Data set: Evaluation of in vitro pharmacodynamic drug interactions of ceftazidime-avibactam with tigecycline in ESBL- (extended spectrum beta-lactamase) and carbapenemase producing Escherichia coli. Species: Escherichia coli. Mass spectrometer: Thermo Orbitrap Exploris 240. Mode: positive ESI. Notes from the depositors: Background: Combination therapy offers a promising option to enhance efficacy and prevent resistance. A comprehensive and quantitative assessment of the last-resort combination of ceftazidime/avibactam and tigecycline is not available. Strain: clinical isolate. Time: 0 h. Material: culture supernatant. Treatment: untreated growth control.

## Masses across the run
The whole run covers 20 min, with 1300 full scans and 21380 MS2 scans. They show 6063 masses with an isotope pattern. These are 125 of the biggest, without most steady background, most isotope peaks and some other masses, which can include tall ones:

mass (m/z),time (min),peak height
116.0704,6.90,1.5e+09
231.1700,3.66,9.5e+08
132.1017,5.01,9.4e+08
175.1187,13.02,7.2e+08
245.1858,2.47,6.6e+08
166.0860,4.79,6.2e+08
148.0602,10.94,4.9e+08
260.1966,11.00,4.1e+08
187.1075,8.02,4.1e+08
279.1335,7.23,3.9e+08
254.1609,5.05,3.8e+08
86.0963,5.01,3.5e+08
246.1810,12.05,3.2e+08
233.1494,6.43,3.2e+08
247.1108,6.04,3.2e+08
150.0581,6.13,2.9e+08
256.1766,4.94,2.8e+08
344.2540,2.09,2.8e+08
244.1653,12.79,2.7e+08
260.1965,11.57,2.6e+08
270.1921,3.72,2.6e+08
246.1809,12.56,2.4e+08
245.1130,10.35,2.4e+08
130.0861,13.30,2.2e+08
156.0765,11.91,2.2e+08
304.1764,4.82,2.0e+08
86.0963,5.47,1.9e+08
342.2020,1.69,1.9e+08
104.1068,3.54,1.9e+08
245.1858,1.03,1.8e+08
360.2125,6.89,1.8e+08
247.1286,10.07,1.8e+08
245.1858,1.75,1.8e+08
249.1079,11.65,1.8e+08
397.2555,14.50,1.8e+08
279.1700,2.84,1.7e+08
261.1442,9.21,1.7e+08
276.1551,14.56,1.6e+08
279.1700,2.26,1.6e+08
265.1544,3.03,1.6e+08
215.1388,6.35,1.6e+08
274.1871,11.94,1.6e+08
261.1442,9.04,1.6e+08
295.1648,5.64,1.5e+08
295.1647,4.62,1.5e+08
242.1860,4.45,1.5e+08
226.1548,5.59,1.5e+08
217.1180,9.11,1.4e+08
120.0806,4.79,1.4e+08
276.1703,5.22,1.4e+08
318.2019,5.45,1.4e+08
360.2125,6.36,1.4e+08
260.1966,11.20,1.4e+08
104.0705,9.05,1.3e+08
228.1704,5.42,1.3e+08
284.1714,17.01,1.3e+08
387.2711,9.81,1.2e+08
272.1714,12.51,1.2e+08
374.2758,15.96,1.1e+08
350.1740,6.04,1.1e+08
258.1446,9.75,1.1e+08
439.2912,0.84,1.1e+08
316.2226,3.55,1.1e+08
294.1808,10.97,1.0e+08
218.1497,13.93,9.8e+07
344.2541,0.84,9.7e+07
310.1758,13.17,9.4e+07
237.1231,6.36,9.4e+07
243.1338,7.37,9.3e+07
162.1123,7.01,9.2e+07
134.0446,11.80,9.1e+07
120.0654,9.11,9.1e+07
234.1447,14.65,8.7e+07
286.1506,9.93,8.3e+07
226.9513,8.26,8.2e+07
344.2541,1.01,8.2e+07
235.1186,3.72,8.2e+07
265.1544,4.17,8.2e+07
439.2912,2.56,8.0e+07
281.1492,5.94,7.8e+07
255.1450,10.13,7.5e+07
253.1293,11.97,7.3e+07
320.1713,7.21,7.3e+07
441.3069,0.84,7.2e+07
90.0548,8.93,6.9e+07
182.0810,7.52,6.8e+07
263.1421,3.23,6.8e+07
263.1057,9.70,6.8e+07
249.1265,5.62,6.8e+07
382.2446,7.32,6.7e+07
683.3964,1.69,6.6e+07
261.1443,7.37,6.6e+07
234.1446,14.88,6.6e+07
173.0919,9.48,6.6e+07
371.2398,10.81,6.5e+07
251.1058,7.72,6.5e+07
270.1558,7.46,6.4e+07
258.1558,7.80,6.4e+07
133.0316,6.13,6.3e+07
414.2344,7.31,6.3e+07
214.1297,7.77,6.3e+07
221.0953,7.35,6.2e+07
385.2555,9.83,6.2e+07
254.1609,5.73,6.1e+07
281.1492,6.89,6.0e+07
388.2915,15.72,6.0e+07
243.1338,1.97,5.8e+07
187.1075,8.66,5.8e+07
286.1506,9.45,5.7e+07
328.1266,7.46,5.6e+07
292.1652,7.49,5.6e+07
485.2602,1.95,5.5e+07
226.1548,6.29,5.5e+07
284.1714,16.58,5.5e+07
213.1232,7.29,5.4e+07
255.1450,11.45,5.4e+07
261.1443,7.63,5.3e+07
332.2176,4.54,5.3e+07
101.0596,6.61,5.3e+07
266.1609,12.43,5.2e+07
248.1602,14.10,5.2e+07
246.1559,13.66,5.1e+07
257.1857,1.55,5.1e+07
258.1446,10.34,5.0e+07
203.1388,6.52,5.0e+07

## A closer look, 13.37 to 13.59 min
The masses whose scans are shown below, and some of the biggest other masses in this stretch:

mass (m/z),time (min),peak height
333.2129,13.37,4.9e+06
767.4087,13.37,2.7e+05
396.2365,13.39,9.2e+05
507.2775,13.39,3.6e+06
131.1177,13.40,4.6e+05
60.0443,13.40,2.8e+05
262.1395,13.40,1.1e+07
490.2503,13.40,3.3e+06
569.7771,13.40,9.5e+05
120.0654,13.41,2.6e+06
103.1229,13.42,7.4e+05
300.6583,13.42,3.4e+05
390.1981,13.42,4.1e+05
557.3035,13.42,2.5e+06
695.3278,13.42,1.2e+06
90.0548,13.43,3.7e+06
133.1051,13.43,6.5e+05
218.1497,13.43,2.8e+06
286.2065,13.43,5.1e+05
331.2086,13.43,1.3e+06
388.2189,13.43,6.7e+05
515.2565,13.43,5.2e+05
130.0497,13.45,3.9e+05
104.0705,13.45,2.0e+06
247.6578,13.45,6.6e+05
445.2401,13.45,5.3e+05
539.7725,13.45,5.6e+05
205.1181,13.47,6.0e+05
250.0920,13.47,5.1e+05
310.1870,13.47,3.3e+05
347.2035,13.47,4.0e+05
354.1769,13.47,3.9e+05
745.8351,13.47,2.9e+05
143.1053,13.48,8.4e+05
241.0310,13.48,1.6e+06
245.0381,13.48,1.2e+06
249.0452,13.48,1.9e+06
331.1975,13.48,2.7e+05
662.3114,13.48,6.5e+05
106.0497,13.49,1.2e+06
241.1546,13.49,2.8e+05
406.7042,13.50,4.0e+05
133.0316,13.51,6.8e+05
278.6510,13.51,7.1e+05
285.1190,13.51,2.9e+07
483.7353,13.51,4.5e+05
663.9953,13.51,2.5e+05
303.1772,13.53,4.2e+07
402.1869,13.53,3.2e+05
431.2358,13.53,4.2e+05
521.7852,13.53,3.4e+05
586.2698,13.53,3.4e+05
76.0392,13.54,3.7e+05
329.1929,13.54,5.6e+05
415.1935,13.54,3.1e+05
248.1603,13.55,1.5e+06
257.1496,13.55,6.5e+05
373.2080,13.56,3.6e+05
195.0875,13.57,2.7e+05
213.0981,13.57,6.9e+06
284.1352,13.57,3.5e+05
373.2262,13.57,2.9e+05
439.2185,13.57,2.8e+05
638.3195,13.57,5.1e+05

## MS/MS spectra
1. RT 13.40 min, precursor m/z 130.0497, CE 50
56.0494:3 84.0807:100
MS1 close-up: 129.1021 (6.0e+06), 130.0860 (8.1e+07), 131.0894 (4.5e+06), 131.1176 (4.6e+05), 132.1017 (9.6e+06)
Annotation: Ion formula probably C5H8NO3+. Much of the strong signal is not assigned to this ion. The spectrum may be mixed.

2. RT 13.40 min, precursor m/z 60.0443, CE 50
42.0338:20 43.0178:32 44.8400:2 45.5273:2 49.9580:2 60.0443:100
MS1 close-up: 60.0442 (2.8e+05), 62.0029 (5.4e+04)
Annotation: Ion formula C2H6NO+; adduct and structure open. May be an in-source fragment.
Fragment ions: 60.0443: C2H6NO+ precursor; 43.0178: C2H3O+ loss of NH3; 42.0338: C2H4N+ loss of H2O

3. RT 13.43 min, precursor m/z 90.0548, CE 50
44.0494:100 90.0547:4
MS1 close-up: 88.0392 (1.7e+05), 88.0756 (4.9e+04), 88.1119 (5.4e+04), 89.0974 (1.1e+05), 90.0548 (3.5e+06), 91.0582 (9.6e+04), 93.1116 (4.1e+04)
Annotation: Ion formula C3H8NO2+; adduct and structure open. This scan alone may not settle the call.
Chance of each structure for C3H7NO2 [M+H]+: Alanine, CC(N)C(=O)O 0.10; beta-Alanine, NCCC(=O)O 0.04; Sarcosine, CNCC(=O)O 0.04; not listed 0.82
Fragment ions: 90.0547: C3H8NO2+ precursor; 44.0494: C2H6N+ loss of CH2O2

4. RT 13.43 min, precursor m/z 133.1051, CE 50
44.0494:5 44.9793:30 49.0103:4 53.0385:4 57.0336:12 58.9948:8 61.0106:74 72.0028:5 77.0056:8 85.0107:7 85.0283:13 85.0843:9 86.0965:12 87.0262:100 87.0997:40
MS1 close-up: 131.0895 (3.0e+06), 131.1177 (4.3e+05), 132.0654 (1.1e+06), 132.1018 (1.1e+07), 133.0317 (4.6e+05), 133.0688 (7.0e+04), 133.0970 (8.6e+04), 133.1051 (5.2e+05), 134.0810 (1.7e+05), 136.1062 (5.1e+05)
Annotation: Ion formula C6H14NO2+; adduct and structure open. The selected precursor is its M+1 isotope peak. The spectrum may be mixed.

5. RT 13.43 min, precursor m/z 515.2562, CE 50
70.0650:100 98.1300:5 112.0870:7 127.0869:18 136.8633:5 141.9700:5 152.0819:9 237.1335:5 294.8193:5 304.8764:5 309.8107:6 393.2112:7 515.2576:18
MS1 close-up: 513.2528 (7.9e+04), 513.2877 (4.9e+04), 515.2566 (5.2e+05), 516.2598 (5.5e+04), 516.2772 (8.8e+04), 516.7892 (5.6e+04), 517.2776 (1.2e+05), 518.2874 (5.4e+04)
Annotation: By mass alone: 152.0819 C7H10N3O+, 127.0869 C6H11N2O+, 112.0870 C5H10N3+, 70.0650 C4H8N+.

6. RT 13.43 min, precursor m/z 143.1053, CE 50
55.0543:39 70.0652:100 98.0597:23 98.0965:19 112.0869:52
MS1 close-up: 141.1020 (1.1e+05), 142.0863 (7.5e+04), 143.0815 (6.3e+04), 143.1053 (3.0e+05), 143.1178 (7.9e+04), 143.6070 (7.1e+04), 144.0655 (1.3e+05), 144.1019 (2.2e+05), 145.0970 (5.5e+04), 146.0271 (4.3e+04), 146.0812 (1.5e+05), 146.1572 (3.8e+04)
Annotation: By mass alone: 112.0869 C5H10N3+, 98.0965 C6H12N+, 98.0597 C5H8NO+, 70.0652 C4H8N+, 55.0543 C4H7+.

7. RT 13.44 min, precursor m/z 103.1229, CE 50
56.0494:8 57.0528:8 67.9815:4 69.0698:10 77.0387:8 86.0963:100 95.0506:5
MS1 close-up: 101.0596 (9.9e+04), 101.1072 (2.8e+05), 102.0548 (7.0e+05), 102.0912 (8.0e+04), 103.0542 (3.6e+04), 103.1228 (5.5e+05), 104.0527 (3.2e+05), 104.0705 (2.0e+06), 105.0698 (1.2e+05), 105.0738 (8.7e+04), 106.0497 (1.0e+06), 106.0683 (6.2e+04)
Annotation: Likely Cadaverine, NCCCCCN (C5H14N2, [M+H]+). Class: Organonitrogen compounds.
Chance of each structure for C5H14N2 [M+H]+: Cadaverine, NCCCCCN 0.85; not listed 0.15
Fragment ions: 86.0963: C5H12N+ loss of NH3; 56.0494: C3H6N+

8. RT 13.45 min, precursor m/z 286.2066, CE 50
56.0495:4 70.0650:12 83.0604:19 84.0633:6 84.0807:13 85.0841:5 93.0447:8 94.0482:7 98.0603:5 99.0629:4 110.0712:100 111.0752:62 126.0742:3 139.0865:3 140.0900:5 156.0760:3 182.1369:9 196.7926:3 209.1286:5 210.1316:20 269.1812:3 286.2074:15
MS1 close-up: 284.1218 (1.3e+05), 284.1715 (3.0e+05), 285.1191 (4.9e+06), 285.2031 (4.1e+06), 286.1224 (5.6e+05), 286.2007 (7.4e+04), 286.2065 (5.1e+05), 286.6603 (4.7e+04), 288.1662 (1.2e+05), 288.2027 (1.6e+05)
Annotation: By mass alone: 110.0712 C5H8N3+, 84.0807 C5H10N+, 83.0604 C4H7N2+, 70.0650 C4H8N+. The spectrum may be mixed.

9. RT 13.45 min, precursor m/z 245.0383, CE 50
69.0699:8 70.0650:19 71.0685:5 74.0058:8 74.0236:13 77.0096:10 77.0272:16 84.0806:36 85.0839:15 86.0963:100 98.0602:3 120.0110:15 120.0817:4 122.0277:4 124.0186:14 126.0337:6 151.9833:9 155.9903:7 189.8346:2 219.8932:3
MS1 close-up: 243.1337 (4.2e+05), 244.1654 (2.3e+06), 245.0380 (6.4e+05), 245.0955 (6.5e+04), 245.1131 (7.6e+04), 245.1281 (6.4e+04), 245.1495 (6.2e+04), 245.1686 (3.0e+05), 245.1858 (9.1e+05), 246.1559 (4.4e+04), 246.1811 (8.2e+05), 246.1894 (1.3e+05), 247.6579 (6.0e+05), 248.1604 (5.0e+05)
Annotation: By mass alone: 74.0236 C2H4NO2+. The spectrum may be mixed.

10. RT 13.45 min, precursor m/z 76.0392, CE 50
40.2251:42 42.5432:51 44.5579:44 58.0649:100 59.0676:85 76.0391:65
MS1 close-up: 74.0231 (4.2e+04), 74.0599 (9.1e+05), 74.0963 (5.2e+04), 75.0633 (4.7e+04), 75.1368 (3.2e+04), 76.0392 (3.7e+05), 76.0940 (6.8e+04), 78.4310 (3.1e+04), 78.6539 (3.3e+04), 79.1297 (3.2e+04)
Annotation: Ion formula probably C2H6NO2+. Much of the strong signal is not assigned to this ion.

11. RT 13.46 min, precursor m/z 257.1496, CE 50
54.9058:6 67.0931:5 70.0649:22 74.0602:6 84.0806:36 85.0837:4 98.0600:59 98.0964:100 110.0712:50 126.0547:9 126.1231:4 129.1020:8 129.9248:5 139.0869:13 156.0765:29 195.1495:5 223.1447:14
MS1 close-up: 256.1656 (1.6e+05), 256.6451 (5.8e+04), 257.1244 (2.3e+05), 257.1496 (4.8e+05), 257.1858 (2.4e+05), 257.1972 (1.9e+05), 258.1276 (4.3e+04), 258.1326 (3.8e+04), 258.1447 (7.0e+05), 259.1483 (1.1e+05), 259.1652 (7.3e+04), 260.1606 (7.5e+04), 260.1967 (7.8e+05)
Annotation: C12H21N2O4+; most likely C12H20N2O4 as [M+H]+. No structure assigned. Class: Carboxylic acids and derivatives. The spectrum may be mixed.
Chance of each structure for C12H20N2O4 [M+H]+: CCC(C)C(NC(=O)CN1CCCC1=O)C(=O)O 0.10; CC(C)CC(NC(=O)C1CCCN1C=O)C(=O)O (in silico) 0.06; CCC(C)C(NC(=O)C1CCCN1C=O)C(=O)O (in silico) 0.05; CC(C)CC(NC(=O)CN1CCCC1=O)C(=O)O 0.03; not listed 0.76
Fragment ions: 195.1495: C11H19N2O+ loss of CH2O3; 139.0869: C7H11N2O+; 129.1020: C6H13N2O+; 126.0547: C6H8NO2+; 98.0964: C6H12N+; 98.0600: C5H8NO+; 84.0806: C5H10N+; 74.0602: C3H8NO+; 70.0649: C4H8N+

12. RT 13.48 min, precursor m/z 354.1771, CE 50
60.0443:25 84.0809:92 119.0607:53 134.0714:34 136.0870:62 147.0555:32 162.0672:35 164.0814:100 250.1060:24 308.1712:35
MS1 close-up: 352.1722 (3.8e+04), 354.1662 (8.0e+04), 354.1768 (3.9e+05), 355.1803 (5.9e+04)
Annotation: C15H24N5O5+; most likely C15H23N5O5 as [M+H]+. No structure assigned.
Fragment ions: 308.1712: C14H22N5O3+ loss of CH2O2; 250.1060: C11H14N4O3+•; 164.0814: C8H10N3O+; 162.0672: C10H10O2+•; 147.0555: C8H7N2O+; 136.0870: C7H10N3+; 134.0714: C7H8N3+; 119.0607: C7H7N2+; 84.0809: C5H10N+; 60.0443: C2H6NO+

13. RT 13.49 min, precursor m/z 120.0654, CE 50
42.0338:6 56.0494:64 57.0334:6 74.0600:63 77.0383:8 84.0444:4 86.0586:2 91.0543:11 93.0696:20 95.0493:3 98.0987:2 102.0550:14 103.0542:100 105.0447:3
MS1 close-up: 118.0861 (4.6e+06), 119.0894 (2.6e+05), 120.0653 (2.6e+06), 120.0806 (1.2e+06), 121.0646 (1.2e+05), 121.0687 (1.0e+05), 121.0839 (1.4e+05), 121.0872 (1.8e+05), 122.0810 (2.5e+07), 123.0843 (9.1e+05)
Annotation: Ion formula C4H10NO3+; adduct and structure open. Class: Carboxylic acids and derivatives.
Fragment ions: 102.0550: C4H8NO2+ loss of H2O; 74.0600: C3H8NO+ loss of CH2O2; 57.0334: C3H5O+ loss of CH5NO2; 56.0494: C3H6N+ loss of CH2O2 + H2O; 42.0338: C2H4N+ loss of C2H6O3

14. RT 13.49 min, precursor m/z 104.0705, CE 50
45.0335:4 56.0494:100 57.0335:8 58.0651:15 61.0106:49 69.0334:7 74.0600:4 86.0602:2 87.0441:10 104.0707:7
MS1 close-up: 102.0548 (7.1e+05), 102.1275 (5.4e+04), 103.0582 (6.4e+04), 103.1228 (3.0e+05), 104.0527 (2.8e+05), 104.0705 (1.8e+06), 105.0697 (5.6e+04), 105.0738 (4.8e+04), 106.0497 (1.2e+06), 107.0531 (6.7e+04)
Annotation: C4H10NO2+; most likely C4H9NO2 as [M+H]+. No structure assigned.
Chance of each structure for C4H9NO2 [M+H]+: (3-aminooxetan-3-yl)methanol, NC1(CO)COC1 0.11; not listed 0.89
Fragment ions: 104.0707: C4H10NO2+ precursor; 87.0441: C4H7O2+ loss of NH3; 74.0600: C3H8NO+ loss of CH2O; 69.0334: C4H5O+ loss of H2O + NH3; 58.0651: C3H8N+ loss of CH2O2; 57.0335: C3H5O+ loss of CH5NO; 56.0494: C3H6N+ loss of CH4O2

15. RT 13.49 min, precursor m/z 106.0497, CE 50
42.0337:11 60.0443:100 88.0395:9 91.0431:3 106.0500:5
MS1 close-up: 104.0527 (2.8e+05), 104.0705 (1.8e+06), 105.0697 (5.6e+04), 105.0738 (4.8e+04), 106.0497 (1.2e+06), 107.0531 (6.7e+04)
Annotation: Likely SERINE, NC(CO)C(=O)O (C3H7NO3, [M+H]+).
Chance of each structure for C3H7NO3 [M+H]+: SERINE, NC(CO)C(=O)O 0.72; not listed 0.28
Fragment ions: 106.0500: C3H8NO3+ precursor; 88.0395: C3H6NO2+ loss of H2O; 60.0443: C2H6NO+ loss of CH2O2; 42.0337: C2H4N+ loss of CH2O2 + H2O

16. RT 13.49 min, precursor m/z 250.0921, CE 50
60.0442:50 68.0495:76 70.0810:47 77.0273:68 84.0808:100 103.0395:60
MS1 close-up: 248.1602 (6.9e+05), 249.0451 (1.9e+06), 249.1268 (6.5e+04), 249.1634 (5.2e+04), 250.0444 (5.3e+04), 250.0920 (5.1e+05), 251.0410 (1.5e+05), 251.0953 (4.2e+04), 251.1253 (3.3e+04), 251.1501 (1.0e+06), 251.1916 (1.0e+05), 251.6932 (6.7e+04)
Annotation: Ion formula probably C9H16NO7+. This scan alone may not settle the call.
Fragment ions: 103.0395: C4H7O3+; 84.0808: C5H10N+; 68.0495: C4H6N+; 60.0442: C2H6NO+

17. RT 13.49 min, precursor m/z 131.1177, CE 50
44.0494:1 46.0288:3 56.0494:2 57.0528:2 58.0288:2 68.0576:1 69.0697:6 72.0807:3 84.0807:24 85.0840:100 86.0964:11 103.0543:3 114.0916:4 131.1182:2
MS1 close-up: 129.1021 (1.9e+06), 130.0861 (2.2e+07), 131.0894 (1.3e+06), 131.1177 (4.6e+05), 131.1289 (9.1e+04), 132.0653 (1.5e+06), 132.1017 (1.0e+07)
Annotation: C6H15N2O+; most likely C6H14N2O as [M+H]+. No structure assigned. Much of the strong signal is not assigned to this ion. The spectrum may be mixed.

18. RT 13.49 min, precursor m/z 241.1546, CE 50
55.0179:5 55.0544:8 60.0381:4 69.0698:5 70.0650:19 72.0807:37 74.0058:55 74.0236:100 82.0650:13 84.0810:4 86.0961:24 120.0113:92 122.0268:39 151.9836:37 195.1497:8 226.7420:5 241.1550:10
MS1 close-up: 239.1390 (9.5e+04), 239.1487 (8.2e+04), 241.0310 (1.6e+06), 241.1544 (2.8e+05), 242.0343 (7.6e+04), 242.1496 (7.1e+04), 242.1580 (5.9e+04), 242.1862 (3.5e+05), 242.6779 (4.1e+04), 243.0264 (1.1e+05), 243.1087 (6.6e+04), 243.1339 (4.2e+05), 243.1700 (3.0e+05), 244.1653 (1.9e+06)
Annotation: Ion formula probably C12H21N2O3+. Much of the strong signal is not assigned to this ion. The spectrum may be mixed.

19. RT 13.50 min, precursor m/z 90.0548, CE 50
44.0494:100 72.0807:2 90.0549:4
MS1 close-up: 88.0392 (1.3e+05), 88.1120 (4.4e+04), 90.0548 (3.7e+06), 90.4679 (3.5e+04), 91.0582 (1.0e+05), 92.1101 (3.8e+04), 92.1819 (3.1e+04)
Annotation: [M+H]+ of C3H7NO2; best candidate, uncertain: Alanine, CC(N)C(=O)O. Class: Carboxylic acids and derivatives.
Chance of each structure for C3H7NO2 [M+H]+: Alanine, CC(N)C(=O)O 0.51; Sarcosine, CNCC(=O)O 0.13; not listed 0.36
Fragment ions: 90.0549: C3H8NO2+ precursor; 44.0494: C2H6N+ loss of CH2O2

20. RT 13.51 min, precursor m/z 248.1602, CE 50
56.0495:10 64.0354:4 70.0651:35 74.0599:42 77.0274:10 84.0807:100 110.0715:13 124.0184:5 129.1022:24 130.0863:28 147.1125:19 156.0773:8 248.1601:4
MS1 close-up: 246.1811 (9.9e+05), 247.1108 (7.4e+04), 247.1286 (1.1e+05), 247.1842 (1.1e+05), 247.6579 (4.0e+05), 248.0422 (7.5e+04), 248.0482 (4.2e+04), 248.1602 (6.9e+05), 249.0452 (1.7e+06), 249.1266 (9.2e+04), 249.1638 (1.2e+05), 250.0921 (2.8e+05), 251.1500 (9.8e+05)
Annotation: Likely Thr-Lys, CC(O)C(N)C(=O)NC(CCCCN)C(=O)O or a close isomer (C10H21N3O4, [M+H]+). Class: Carboxylic acids and derivatives.
Fragment ions: 248.1601: C10H22N3O4+ precursor; 147.1125: C6H15N2O2+; 130.0863: C6H12NO2+; 129.1022: C6H13N2O+; 110.0715: C5H8N3+; 84.0807: C5H10N+; 74.0599: C3H8NO+; 70.0651: C4H8N+; 56.0495: C3H6N+

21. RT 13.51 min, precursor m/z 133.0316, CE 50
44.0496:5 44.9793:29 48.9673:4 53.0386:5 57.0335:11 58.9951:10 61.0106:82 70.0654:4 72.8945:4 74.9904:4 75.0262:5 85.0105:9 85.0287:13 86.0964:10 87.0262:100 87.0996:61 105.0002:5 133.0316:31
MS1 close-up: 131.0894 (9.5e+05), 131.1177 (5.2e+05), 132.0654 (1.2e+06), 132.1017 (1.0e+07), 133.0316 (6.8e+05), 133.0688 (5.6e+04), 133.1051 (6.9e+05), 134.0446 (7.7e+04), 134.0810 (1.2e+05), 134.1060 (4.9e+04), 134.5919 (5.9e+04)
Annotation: Neutral losses: CH2O2 to 87.0262. By mass alone: 85.0287 C4H5O2+, 57.0335 C3H5O+. The spectrum may be mixed.

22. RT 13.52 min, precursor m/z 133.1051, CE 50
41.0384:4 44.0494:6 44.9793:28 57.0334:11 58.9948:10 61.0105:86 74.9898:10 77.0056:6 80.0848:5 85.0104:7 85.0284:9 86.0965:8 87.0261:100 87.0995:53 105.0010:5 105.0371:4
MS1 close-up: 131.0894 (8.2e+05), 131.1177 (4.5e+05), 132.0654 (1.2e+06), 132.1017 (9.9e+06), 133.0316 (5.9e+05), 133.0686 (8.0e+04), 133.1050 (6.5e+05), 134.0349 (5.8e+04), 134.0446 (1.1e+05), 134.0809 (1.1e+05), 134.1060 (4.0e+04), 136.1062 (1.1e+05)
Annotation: Ion formula C6H14NO2+; adduct and structure open. The selected precursor is its M+1 isotope peak. The spectrum may be mixed.

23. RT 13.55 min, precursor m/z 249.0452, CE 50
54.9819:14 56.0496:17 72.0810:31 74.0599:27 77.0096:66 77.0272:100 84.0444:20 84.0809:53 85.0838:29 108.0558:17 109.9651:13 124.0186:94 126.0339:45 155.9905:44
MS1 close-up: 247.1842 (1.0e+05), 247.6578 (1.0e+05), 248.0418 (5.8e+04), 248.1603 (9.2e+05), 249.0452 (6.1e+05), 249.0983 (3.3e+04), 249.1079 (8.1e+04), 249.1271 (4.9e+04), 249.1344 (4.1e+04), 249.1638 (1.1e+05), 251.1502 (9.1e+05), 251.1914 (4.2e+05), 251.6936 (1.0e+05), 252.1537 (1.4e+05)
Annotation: By mass alone: 108.0558 C5H6N3+, 56.0496 C3H6N+.

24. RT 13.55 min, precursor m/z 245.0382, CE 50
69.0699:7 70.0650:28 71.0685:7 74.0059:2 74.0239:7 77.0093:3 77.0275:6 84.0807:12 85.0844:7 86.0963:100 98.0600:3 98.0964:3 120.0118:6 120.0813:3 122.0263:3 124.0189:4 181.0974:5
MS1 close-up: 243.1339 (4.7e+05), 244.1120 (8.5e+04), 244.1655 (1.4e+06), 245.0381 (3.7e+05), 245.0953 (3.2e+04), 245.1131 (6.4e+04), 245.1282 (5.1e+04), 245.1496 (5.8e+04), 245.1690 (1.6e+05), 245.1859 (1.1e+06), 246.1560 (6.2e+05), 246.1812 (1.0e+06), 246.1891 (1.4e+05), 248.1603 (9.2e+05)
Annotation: By mass alone: 74.0239 C2H4NO2+. The spectrum may be mixed.

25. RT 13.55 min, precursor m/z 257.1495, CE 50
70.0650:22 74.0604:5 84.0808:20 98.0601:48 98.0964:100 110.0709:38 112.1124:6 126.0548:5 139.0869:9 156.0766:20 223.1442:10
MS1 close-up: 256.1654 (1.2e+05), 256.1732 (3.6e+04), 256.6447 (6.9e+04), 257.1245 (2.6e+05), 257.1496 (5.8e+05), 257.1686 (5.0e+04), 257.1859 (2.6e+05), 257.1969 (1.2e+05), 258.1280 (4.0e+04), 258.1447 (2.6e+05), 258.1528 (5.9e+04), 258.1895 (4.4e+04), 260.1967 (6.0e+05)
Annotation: C12H21N2O4+; most likely C12H20N2O4 as [M+H]+. No structure assigned. Class: Carboxylic acids and derivatives. The spectrum may be mixed.
Chance of each structure for C12H20N2O4 [M+H]+: CCC(C)C(NC(=O)CN1CCCC1=O)C(=O)O 0.10; CC(C)CC(NC(=O)C1CCCN1C=O)C(=O)O (in silico) 0.06; CCC(C)C(NC(=O)C1CCCN1C=O)C(=O)O (in silico) 0.05; CC(C)CC(NC(=O)CN1CCCC1=O)C(=O)O 0.03; not listed 0.76
Fragment ions: 139.0869: C7H11N2O+; 126.0548: C6H8NO2+; 112.1124: C7H14N+; 98.0964: C6H12N+; 98.0601: C5H8NO+; 84.0808: C5H10N+; 74.0604: C3H8NO+; 70.0650: C4H8N+

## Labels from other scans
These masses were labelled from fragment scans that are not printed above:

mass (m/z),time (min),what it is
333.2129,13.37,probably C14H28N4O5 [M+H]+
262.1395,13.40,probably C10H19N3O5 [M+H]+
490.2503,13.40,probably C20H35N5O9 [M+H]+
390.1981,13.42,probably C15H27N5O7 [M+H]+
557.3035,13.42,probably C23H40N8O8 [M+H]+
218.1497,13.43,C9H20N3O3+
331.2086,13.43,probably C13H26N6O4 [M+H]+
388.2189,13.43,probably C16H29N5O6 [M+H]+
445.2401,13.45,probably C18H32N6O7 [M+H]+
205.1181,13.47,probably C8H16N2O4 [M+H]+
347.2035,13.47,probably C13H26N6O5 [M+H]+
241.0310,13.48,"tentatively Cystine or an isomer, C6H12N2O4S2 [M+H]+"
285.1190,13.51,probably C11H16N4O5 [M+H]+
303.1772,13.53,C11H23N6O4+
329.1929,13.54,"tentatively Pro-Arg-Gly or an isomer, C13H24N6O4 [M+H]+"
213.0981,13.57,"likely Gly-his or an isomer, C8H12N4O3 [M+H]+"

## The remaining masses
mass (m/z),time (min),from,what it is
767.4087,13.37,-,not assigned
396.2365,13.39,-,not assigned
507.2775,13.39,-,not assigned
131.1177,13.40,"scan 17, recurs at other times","probably C6H14N2O [M+H]+ (the spectrum may be mixed) (perhaps background, or a peak's tail)"
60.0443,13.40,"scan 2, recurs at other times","C2H6NO+ (perhaps background, or a peak's tail)"
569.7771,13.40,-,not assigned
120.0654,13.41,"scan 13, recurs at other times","C4H10NO3+ (perhaps background, or a peak's tail)"
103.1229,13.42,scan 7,"likely Cadaverine, C5H14N2 [M+H]+"
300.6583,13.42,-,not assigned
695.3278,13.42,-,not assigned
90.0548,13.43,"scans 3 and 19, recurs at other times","tentatively Alanine, C3H7NO2 [M+H]+ (perhaps background, or a peak's tail)"
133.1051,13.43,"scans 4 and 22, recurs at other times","perhaps an isotope peak of C6H14NO2+ (perhaps background, or a peak's tail)"
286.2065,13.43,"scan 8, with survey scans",probably an isotope peak of 285.2031
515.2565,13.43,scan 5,not assigned
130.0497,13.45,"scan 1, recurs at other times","tentatively C5H8NO3+ (the spectrum may be mixed) (perhaps background, or a peak's tail)"
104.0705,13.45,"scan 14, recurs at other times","probably C4H9NO2 [M+H]+ (perhaps background, or a peak's tail)"
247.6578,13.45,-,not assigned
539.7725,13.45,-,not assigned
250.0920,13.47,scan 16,tentatively C9H16NO7+
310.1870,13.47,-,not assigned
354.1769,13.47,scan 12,probably C15H23N5O5 [M+H]+
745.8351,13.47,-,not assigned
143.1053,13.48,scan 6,not assigned
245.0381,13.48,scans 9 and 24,not assigned
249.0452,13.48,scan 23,not assigned
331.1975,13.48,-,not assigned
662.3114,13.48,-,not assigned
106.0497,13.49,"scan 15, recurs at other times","likely SERINE, C3H7NO3 [M+H]+ (perhaps background, or a peak's tail)"
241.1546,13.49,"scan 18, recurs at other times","tentatively C12H21N2O3+ (the spectrum may be mixed) (perhaps background, or a peak's tail)"
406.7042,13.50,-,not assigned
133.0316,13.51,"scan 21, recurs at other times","not assigned (perhaps background, or a peak's tail)"
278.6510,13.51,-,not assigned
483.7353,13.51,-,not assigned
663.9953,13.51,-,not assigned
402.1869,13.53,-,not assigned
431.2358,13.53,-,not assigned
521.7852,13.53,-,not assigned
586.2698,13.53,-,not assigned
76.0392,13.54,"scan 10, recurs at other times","tentatively C2H6NO2+ (the spectrum may be mixed) (perhaps background, or a peak's tail)"
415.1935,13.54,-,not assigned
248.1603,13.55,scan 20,"likely Thr-Lys or an isomer, C10H21N3O4 [M+H]+"
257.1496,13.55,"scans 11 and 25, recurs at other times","probably C12H20N2O4 [M+H]+ (the spectrum may be mixed) (perhaps background, or a peak's tail)"
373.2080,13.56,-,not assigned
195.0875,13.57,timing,probably [M+H-H2O]+ of the molecule that gives 213.0981 (likely Gly-his or an isomer)
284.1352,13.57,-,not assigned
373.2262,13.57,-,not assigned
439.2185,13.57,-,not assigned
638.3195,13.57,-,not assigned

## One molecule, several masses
- At 13.57 min, 2 masses probably come from one molecule, likely Gly-his or an isomer (C8H12N4O3): 213.0981 [M+H]+ and 195.0875 [M+H-H2O]+.